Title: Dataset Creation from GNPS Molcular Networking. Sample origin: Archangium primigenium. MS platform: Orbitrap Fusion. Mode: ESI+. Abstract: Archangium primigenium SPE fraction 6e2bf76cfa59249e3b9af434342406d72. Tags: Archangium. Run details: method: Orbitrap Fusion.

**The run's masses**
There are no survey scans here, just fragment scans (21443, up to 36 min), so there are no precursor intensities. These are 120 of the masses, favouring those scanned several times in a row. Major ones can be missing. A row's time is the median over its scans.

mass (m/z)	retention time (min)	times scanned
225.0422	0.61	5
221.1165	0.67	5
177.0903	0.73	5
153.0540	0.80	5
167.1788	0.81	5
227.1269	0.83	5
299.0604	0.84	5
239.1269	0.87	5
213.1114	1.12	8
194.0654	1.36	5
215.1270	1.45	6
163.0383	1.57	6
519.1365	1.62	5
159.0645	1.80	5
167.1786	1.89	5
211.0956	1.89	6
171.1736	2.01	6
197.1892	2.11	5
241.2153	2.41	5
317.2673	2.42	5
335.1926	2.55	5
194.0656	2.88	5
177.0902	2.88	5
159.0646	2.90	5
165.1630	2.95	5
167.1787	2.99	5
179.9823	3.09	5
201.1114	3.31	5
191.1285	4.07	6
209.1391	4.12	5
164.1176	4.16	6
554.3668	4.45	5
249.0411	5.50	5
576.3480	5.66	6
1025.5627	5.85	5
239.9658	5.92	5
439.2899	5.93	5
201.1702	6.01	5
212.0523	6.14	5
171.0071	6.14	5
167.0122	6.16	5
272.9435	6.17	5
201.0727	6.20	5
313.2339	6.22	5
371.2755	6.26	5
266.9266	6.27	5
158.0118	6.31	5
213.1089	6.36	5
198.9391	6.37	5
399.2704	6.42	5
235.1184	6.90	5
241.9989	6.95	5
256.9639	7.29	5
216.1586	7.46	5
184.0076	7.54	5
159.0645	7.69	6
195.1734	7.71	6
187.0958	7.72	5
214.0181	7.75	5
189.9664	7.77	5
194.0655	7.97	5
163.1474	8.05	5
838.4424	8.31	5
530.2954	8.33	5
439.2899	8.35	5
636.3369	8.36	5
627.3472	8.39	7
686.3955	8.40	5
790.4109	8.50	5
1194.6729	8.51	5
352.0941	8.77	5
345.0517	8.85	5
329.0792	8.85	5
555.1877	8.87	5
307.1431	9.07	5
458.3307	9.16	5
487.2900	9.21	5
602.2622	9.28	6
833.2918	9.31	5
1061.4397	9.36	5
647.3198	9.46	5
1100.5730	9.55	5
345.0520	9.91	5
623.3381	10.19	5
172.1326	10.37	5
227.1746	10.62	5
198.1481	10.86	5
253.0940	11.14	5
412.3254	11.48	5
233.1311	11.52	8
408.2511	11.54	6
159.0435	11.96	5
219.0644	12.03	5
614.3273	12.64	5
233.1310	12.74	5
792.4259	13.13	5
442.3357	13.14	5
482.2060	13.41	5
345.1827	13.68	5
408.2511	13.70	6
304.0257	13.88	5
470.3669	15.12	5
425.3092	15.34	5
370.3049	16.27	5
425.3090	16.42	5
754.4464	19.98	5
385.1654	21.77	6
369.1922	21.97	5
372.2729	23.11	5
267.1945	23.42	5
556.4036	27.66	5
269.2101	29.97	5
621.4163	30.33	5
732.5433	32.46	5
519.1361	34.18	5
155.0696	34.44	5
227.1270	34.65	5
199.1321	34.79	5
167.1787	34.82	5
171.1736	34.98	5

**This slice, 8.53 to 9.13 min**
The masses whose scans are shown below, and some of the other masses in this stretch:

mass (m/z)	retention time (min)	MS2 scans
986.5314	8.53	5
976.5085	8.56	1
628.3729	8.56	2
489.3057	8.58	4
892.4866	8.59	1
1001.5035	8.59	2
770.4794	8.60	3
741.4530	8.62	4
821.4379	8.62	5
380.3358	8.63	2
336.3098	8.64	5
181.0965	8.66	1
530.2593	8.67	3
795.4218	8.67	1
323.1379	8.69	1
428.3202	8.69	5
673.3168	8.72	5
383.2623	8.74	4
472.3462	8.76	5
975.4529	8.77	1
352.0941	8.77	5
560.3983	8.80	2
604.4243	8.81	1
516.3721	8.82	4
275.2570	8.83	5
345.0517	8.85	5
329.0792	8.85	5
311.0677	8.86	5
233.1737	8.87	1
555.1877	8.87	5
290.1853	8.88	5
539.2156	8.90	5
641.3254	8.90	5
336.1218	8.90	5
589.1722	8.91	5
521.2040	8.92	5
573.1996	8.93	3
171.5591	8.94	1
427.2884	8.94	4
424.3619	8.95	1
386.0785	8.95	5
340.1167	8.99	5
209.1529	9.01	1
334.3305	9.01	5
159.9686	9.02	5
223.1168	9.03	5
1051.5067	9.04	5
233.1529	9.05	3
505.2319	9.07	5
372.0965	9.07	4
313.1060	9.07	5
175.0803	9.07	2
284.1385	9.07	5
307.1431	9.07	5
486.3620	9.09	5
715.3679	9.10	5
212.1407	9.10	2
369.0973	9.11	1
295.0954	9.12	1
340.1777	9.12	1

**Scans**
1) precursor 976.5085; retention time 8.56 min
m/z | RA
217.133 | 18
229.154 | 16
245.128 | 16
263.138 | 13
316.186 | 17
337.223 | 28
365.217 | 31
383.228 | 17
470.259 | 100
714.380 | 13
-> Ion C49H70N9O12+, likely [M+H]+ of C49H69N9O12; structure open.
Fragment ions:
217.133: C13H17N2O+
229.154: C11H21N2O3+
245.128: C14H17N2O2+
263.138: C14H19N2O3+
316.186: C14H26N3O5+
337.223: C17H29N4O3+
365.217: C18H29N4O4+
714.380: C35H52N7O9+

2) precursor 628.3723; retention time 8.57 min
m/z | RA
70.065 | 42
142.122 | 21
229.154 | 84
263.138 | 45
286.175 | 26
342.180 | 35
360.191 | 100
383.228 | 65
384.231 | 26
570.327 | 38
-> Small ions: 142.122 C8H16NO+, 70.065 C4H8N+. Commonly read as 70.065 (proline immonium), though other structures fit.

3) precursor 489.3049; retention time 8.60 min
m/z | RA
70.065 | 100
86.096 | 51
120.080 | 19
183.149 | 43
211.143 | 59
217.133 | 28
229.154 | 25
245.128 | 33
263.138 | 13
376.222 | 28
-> Ion C26H41N4O5+, likely [M+H]+ of C26H40N4O5; structure open.
Chance of each structure for C26H40N4O5 [M+H]+:
CCC(C)C(NC(=O)C(NC(=O)C1CCCN1C(=O)C(N)Cc1ccccc1)C(C)CC)C(=O)O (in silico) 0.08
CCC(C)C(NC(=O)C1CCCN1C(=O)C(N)Cc1ccccc1)C(=O)NC(CC(C)C)C(=O)O (in silico) 0.04
CCC(C)C(NC(=O)C(CC(C)C)NC(=O)C1CCCN1C(=O)C(N)Cc1ccccc1)C(=O)O (in silico) 0.03
something else 0.85
Fragment ions:
70.065: C4H8N+
86.096: C5H12N+
120.080: C8H10N+
183.149: C10H19N2O+
211.143: C11H19N2O2+
217.133: C13H17N2O+
229.154: C11H21N2O3+
245.128: C14H17N2O2+
263.138: C14H19N2O3+
376.222: C20H30N3O4+

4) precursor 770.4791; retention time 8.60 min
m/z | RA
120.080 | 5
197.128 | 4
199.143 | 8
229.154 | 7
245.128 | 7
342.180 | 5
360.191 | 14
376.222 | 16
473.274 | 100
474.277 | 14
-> Ion C40H64N7O8+, likely [M+H]+ of C40H63N7O8; structure open.
Chance of each structure for C40H63N7O8 [M+H]+:
CC(C)CC(NC(=O)C(Cc1ccccc1)NC(=O)C1CCCN1C(=O)C1CCCN1C(=O)C(NC(=O)C(NC(=O)C(N)C(C)C)C(C)C)C(C)C)C(=O)O (in silico) 0.15
something else 0.85
Fragment ions:
120.080: C8H10N+
197.128: C10H17N2O2+
199.143: C10H19N2O2+
229.154: C11H21N2O3+
245.128: C14H17N2O2+
342.180: C19H24N3O3+
360.191: C19H26N3O4+
376.222: C20H30N3O4+
473.274: C25H37N4O5+

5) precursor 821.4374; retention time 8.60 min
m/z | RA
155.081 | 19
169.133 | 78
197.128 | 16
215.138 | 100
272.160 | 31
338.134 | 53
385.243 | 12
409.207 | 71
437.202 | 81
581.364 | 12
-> Ion C38H61N8O12+, likely [M+H]+ of C38H60N8O12; structure open.
Chance of each structure for C38H60N8O12 [M+H]+:
CC(C)CC(NC(=O)C(NC(=O)C1CCCN1C(=O)C(CCC(=O)O)NC(=O)C1CCC(=O)N1)C(C)C)C(=O)NCC(=O)N1CCCC1C(=O)NC(C(=O)O)C(C)C (in silico) 0.20
something else 0.80
Fragment ions:
155.081: C7H11N2O2+
169.133: C9H17N2O+
197.128: C10H17N2O2+
215.138: C10H19N2O3+
272.160: C12H22N3O4+
338.134: C15H20N3O6+
581.364: C28H49N6O7+

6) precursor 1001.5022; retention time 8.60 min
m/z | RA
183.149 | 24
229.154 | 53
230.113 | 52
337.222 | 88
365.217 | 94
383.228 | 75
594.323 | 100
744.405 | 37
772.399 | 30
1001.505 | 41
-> [M+H]+ of C50H68N10O12; a weak lead is CCC(C)C(NC(=O)C1CCCN1C(=O)CNC(=O)C1CCCN1C(=O)C(Cc1ccccc1)NC(=O)C1CCCN1C(=O)C(N)Cc1ccc(O)cc1)C(=O)N1CCCC1C(=O)NC(CC(N)=O)C(=O)O or something close to it.
Chance of each structure for C50H68N10O12 [M+H]+:
CCC(C)C(NC(=O)C1CCCN1C(=O)CNC(=O)C1CCCN1C(=O)C(Cc1ccccc1)NC(=O)C1CCCN1C(=O)C(N)Cc1ccc(O)cc1)C(=O)N1CCCC1C(=O)NC(CC(N)=O)C(=O)O 0.38
something else 0.62
Fragment ions:
183.149: C10H19N2O+
229.154: C11H21N2O3+
230.113: C9H16N3O4+
337.222: C17H29N4O3+
365.217: C18H29N4O4+
1001.505: precursor

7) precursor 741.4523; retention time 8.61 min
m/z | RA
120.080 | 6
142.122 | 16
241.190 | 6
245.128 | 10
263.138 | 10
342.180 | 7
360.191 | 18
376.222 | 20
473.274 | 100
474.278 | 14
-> Small ions: 142.122 C8H16NO+, 120.080 C8H10N+.

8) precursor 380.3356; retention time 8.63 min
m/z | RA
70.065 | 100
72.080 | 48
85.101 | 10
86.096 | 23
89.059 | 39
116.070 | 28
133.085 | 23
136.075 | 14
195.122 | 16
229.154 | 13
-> Composition C20H46NO5+; not identified further.
Fragment ions:
85.101: C6H13+
195.122: C8H19O5+

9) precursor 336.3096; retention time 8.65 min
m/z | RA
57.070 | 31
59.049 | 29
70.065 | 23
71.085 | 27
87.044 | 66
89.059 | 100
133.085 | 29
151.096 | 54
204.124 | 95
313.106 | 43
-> Composition C18H42NO4+; not identified further.
Fragment ions:
57.070: C4H9+
59.049: C3H7O+
71.085: C5H11+
87.044: C4H7O2+
151.096: C6H15O4+

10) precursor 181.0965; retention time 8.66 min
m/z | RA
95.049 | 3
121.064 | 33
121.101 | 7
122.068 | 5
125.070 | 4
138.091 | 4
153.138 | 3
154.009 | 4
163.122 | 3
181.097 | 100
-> Best ion formula, uncertain: C9H13N2O2+.
Fragment ions:
95.049: C6H7O+ (loss of C3H6N2O)
121.064: C8H9O+ (loss of CH4N2O)
125.070: C6H9N2O+ (loss of C3H4O)
138.091: C8H12NO+ (loss of HNCO)
181.097: precursor

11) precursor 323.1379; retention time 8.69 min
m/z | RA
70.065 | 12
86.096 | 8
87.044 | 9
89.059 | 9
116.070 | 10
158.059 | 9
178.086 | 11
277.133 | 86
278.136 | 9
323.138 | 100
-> Ion C19H19N2O3+, likely [M+H]+ of C19H18N2O3; structure open.
Fragment ions:
70.065: C4H8N+
86.096: C5H12N+
87.044: C4H7O2+
116.070: C5H10NO2+
158.059: C10H8NO+
178.086: C10H12NO2+
277.133: C18H17N2O+ (loss of CH2O2)
323.138: precursor

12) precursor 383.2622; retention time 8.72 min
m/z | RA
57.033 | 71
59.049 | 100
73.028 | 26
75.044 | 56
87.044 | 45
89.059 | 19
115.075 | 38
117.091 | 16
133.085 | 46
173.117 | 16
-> Small ions: 173.117 C9H17O3+, 133.085 C6H13O3+, 117.091 C6H13O2+, 115.075 C6H11O2+, 89.059 C4H9O2+, 87.044 C4H7O2+, 75.044 C3H7O2+, 73.028 C3H5O2+, 59.049 C3H7O+, 57.033 C3H5O+. Commonly read as 133.085 (polyethylene glycol unit), 89.059 (polyethylene glycol unit), though other structures fit.

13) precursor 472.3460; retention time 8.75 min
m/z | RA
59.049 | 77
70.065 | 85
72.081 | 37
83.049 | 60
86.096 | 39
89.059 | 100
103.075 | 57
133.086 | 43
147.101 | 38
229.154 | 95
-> Best ion formula, uncertain: C22H50NO9+. The call may need more than this one scan.
Fragment ions:
59.049: C3H7O+
83.049: C5H7O+
89.059: C4H9O2+
103.075: C5H11O2+
133.086: C6H13O3+
147.101: C7H15O3+

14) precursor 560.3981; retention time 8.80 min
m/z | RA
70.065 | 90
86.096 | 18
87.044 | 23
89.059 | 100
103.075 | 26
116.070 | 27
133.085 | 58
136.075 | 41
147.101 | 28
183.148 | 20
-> Small ions: 147.101 C7H15O3+, 136.075 C8H10NO+, 133.085 C6H13O3+, 116.070 C5H10NO2+, 103.075 C5H11O2+, 89.059 C4H9O2+, 87.044 C4H7O2+, 86.096 C5H12N+, 70.065 C4H8N+. Commonly read as 136.075 (tyrosine immonium), 133.085 (polyethylene glycol unit), 89.059 (polyethylene glycol unit), though other structures fit.

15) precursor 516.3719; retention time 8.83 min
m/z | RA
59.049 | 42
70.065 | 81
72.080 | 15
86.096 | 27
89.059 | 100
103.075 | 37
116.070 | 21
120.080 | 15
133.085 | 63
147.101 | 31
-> Best ion formula, uncertain: C24H54NO10+.
Fragment ions:
59.049: C3H7O+
89.059: C4H9O2+
103.075: C5H11O2+
133.085: C6H13O3+
147.101: C7H15O3+

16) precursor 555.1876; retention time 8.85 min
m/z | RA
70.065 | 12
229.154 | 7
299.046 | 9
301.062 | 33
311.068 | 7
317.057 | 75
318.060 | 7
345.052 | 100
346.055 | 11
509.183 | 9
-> Small ions: 70.065 C4H8N+.

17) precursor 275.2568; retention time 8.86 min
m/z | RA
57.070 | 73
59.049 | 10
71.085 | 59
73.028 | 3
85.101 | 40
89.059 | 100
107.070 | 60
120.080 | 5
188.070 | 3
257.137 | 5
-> [M+H]+ of C16H34O3; probably 2-(2-dodecoxyethoxy)ethanol, CCCCCCCCCCCCOCCOCCO or a near isomer. Likely class: Organooxygen compounds.
Fragment ions:
57.070: C4H9+
59.049: C3H7O+
71.085: C5H11+
85.101: C6H13+
107.070: C4H11O3+

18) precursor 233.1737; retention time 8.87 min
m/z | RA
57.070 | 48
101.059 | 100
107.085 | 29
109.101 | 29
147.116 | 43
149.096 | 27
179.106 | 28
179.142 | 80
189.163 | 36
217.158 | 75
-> Composition C12H25O4+; not identified further.
Fragment ions:
57.070: C4H9+
101.059: C5H9O2+
107.085: C8H11+
109.101: C8H13+
147.116: C11H15+
149.096: C10H13O+
179.142: C12H19O+ (loss of 3 H2O)

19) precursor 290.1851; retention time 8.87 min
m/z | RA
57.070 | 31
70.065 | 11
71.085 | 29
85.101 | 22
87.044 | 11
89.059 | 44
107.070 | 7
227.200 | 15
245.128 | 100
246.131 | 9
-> Best ion formula, uncertain: C16H24N3O2+.
Fragment ions:
57.070: C4H9+
70.065: C4H8N+
71.085: C5H11+
85.101: C6H13+
87.044: C4H7O2+
245.128: C14H17N2O2+ (loss of C2H7N)

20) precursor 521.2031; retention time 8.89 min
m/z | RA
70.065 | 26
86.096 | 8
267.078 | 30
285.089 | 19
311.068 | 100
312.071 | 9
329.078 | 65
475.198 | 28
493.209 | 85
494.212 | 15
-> Mass differences fit CO to 493.209, CH2O2 to 475.198. Small ions: 86.096 C5H12N+, 70.065 C4H8N+. Commonly read as 70.065 (proline immonium), though other structures fit.

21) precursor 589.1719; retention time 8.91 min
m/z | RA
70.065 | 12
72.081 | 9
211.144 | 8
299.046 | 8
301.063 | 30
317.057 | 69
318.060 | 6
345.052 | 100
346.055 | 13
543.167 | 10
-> Small ions: 72.081 C4H10N+, 70.065 C4H8N+.

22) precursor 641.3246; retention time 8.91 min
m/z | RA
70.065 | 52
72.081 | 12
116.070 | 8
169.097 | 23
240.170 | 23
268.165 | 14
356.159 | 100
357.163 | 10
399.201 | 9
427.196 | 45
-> Ion C32H45N6O8+, likely [M+H]+ of C32H44N6O8; structure open.
Fragment ions:
70.065: C4H8N+
72.081: C4H10N+
116.070: C5H10NO2+
169.097: C8H13N2O2+
240.170: C12H22N3O2+
268.165: C13H22N3O3+
356.159: C19H22N3O4+
427.196: C22H27N4O5+

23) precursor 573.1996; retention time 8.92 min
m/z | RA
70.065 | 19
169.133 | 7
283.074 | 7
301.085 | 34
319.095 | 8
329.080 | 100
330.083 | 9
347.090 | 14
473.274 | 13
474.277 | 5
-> Tentative formulas, best first: C35H29N2O6+, score 0.76. If right, neutral C35H28N2O6, [M+H]+. Assuming C35H29N2O6+: assigned ions: 347.090 C21H15O5+, 329.080 C21H13O4+, 319.095 C20H15O4+, 301.085 C20H13O3+, 283.074 C20H11O2+, 70.065 C4H8N+.

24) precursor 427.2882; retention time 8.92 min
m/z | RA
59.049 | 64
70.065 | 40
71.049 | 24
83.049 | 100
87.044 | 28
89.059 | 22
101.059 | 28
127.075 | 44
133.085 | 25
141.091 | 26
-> Small ions: 141.091 C8H13O2+, 133.085 C6H13O3+, 127.075 C7H11O2+, 101.059 C5H9O2+, 89.059 C4H9O2+, 87.044 C4H7O2+, 83.049 C5H7O+, 71.049 C4H7O+, 70.065 C4H8N+, 59.049 C3H7O+. Commonly read as 133.085 (polyethylene glycol unit), 89.059 (polyethylene glycol unit), 70.065 (proline immonium), though other structures fit.

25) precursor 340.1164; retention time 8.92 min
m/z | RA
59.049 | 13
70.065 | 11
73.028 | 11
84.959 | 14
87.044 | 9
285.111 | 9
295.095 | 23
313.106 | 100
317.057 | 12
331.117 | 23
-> Tentative formulas, best first: C19H18NO5+, score 0.58. If right, neutral C19H17NO5, [M+H]+. Assuming C19H18NO5+: assigned ions: 313.106 C18H17O5+, 295.095 C18H15O4+, 285.111 C17H17O4+, 87.044 C4H7O2+, 73.028 C3H5O2+, 70.065 C4H8N+, 59.049 C3H7O+. Mass differences fit HCN to 313.106, CH3NO to 295.095.

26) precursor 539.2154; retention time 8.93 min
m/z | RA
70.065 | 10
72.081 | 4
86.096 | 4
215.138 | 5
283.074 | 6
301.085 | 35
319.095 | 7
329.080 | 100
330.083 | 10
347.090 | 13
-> Tentative formulas, best first: C32H31N2O6+, score 0.62. If right, neutral C32H30N2O6, [M+H]+. Assuming C32H31N2O6+: fragments: 347.090 C21H15O5+, 329.080 C21H13O4+, 319.095 C20H15O4+, 301.085 C20H13O3+, 283.074 C20H11O2+, 215.138 C10H19N2O3+, 72.081 C4H10N+, 70.065 C4H8N+.

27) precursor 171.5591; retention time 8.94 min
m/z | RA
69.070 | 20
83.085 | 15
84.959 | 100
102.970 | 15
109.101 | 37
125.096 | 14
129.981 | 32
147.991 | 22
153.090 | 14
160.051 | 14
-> Not annotated.

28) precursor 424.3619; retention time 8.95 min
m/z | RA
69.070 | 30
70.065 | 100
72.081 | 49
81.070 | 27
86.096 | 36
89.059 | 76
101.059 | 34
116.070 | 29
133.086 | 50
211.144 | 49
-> Best ion formula, uncertain: C22H50NO6+. The call may need more than this one scan.
Fragment ions:
69.070: C5H9+
81.070: C6H9+
101.059: C5H9O2+

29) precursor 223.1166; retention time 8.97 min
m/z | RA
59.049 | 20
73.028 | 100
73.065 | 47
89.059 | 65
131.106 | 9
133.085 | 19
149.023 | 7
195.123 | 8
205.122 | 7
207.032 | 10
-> Tentatively 2-[2-[2-(2-hydroxyethoxy)ethoxy]ethoxy]ethyl formate, O=COCCOCCOCCOCCO (C9H18O6, [M+H]+).
Chance of each structure for C9H18O6 [M+H]+:
2-[2-[2-(2-hydroxyethoxy)ethoxy]ethoxy]ethyl formate, O=COCCOCCOCCOCCO 0.50
something else 0.50
Fragment ions:
59.049: C3H7O+
73.028: C3H5O2+
73.065: C4H9O+
89.059: C4H9O2+
131.106: C7H15O2+ (loss of C2H4O4)
133.085: C6H13O3+ (loss of C3H6O3)
195.123: C8H19O5+ (loss of CO)

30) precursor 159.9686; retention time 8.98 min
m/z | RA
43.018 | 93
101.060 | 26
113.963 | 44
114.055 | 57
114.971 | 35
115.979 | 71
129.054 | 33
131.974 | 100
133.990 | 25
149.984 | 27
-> Probably not a sample metabolite as such: iron adduct ion, FeC3H6NO3+.

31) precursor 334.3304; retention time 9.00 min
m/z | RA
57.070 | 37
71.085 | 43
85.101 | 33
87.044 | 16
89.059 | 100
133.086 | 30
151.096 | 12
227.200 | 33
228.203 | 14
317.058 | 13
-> Ion C19H44NO3+, likely [M+NH4]+ of C19H40O3; structure open.
Chance of each structure for C19H40O3 [M+NH4]+:
2-(2-pentadecoxyethoxy)ethanol, CCCCCCCCCCCCCCCOCCOCCO 0.46
something else 0.54
Fragment ions:
57.070: C4H9+
71.085: C5H11+
85.101: C6H13+
87.044: C4H7O2+

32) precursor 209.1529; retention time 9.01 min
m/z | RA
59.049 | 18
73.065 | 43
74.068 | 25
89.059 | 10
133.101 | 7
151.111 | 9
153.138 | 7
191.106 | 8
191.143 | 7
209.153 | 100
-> Ion C13H21O2+, likely [M+H]+ of C13H20O2; structure open.
Fragment ions:
59.049: C3H7O+
73.065: C4H9O+
133.101: C10H13+ (loss of C3H8O2)
151.111: C10H15O+ (loss of C3H6O)
191.143: C13H19O+ (loss of H2O)
209.153: precursor

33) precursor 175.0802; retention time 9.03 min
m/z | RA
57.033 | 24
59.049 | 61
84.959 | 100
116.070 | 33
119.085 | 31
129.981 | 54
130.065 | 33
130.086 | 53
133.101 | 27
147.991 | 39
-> Small ions: 59.049 C3H7O+, 57.033 C3H5O+.

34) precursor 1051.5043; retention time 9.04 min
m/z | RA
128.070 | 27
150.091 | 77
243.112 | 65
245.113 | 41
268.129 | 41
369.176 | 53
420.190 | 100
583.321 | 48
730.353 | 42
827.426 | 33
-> Small ions: 150.091 C9H12NO+, 128.070 C6H10NO2+.

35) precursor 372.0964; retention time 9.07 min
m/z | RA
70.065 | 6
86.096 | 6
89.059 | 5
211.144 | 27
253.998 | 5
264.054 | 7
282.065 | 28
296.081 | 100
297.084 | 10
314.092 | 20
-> Small ions: 86.096 C5H12N+, 70.065 C4H8N+.

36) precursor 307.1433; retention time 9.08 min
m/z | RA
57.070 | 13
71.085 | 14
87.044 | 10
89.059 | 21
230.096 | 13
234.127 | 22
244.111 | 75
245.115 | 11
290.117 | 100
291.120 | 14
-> Ion C19H19N2O2+, likely [M+H]+ of C19H18N2O2; structure open.
Chance of each structure for C19H18N2O2 [M+H]+:
O=C(O)C1Cc2c([nH]c3ccccc23)C(Cc2ccccc2)N1 0.27
something else 0.73
Fragment ions:
57.070: C4H9+
71.085: C5H11+
87.044: C4H7O2+
230.096: C17H12N+ (loss of C2H7NO2)
234.127: C17H16N+ (loss of C2H3NO2)
244.111: C18H14N+ (loss of CH5NO2)
290.117: C19H16NO2+ (loss of NH3)

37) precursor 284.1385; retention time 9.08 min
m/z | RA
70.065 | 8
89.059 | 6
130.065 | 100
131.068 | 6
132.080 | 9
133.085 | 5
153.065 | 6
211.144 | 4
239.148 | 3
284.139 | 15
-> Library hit: cyclo(L-Trp-L-Pro); C16H17N3O2; [M+H]+; O=C1NC(Cc2c[nH]c3ccccc23)C(=O)N2CCCC12.
Fragment ions:
130.065: C9H8N+ indolylmethyl (quinolinium)
132.080: C9H10N+
153.065: C7H9N2O2+
284.139: precursor

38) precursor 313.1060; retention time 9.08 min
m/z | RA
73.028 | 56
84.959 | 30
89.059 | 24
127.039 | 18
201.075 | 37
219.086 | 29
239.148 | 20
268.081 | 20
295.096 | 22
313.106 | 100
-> Mass differences fit H2O to 295.096. Small ions: 127.039 C6H7O3+, 89.059 C4H9O2+, 73.028 C3H5O2+. Commonly read as 89.059 (polyethylene glycol unit), though other structures fit.

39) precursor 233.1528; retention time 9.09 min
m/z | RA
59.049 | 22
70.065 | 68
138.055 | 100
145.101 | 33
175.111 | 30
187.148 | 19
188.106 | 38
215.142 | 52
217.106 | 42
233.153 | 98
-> Mass differences fit H2O to 215.142, CH2O2 to 187.148. Small ions: 145.101 C11H13+, 70.065 C4H8N+, 59.049 C3H7O+. Commonly read as 70.065 (proline immonium), though other structures fit.

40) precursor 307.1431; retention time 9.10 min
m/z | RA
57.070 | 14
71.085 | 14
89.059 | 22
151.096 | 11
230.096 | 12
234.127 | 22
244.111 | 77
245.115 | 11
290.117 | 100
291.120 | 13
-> Ion C19H19N2O2+, likely [M+H]+ of C19H18N2O2; structure open.
Chance of each structure for C19H18N2O2 [M+H]+:
O=C(O)C1Cc2c([nH]c3ccccc23)C(Cc2ccccc2)N1 0.27
something else 0.73
Fragment ions:
57.070: C4H9+
71.085: C5H11+
230.096: C17H12N+ (loss of C2H7NO2)
234.127: C17H16N+ (loss of C2H3NO2)
244.111: C18H14N+ (loss of CH5NO2)
290.117: C19H16NO2+ (loss of NH3)

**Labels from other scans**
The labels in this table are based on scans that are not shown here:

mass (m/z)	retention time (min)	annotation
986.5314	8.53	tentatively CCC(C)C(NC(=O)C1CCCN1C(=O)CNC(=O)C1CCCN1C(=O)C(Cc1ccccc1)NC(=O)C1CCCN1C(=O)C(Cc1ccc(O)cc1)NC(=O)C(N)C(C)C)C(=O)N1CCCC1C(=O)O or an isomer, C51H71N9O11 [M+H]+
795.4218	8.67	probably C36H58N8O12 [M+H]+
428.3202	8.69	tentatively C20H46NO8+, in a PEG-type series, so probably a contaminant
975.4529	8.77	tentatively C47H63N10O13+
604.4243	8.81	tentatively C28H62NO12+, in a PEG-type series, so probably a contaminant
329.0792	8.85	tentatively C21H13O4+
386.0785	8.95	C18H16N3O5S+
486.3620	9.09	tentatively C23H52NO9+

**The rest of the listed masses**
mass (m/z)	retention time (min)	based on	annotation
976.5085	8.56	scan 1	probably C49H69N9O12 [M+H]+
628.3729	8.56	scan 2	not assigned
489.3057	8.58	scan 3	probably C26H40N4O5 [M+H]+
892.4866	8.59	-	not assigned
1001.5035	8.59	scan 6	tentatively CCC(C)C(NC(=O)C1CCCN1C(=O)CNC(=O)C1CCCN1C(=O)C(Cc1ccccc1)NC(=O)C1CCCN1C(=O)C(N)Cc1ccc(O)cc1)C(=O)N1CCCC1C(=O)NC(CC(N)=O)C(=O)O or an isomer, C50H68N10O12 [M+H]+
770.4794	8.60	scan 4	probably C40H63N7O8 [M+H]+
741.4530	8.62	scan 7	not assigned
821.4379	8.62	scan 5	probably C38H60N8O12 [M+H]+
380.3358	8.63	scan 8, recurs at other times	C20H46NO5+ (perhaps background, or a peak's tail)
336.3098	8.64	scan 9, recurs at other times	C18H42NO4+ (perhaps background, or a peak's tail)
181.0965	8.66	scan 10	tentatively C9H13N2O2+
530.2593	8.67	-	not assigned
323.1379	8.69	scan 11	probably C19H18N2O3 [M+H]+
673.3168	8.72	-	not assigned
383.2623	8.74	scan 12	not assigned
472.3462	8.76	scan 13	tentatively C22H50NO9+, in a PEG-type series, so probably a contaminant
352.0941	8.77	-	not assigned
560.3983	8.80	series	probably an ethoxylated polymer, in a series with steps of C2H4O
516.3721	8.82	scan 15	tentatively C24H54NO10+, in a PEG-type series, so probably a contaminant
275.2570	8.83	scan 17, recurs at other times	likely 2-(2-dodecoxyethoxy)ethanol or an isomer, C16H34O3 [M+H]+, usually a lab contaminant (perhaps background, or a peak's tail)
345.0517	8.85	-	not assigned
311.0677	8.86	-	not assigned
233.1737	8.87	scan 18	C12H25O4+
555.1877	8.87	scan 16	not assigned
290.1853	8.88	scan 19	tentatively C16H24N3O2+
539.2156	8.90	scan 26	not assigned
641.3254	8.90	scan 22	probably C32H44N6O8 [M+H]+
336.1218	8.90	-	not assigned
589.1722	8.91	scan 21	not assigned
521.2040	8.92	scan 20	not assigned
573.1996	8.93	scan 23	not assigned
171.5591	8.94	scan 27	not assigned
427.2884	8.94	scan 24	not assigned
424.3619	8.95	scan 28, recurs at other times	tentatively C22H50NO6+ (perhaps background, or a peak's tail)
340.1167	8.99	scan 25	not assigned
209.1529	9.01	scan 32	probably C13H20O2 [M+H]+
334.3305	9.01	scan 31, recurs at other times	probably C19H40O3 [M+NH4]+ (perhaps background, or a peak's tail)
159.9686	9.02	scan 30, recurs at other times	probably an iron adduct ion (perhaps background, or a peak's tail)
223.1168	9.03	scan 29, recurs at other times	tentatively 2-[2-[2-(2-hydroxyethoxy)ethoxy]ethoxy]ethyl formate, C9H18O6 [M+H]+, usually a lab contaminant (perhaps background, or a peak's tail)
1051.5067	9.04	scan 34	not assigned
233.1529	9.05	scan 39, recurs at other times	not assigned (perhaps background, or a peak's tail)
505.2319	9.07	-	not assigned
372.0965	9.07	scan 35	not assigned
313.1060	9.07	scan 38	not assigned
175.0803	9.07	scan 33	not assigned
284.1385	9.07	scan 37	putatively cyclo(L-Trp-L-Pro), C16H17N3O2 [M+H]+
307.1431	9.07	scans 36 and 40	probably C19H18N2O2 [M+H]+
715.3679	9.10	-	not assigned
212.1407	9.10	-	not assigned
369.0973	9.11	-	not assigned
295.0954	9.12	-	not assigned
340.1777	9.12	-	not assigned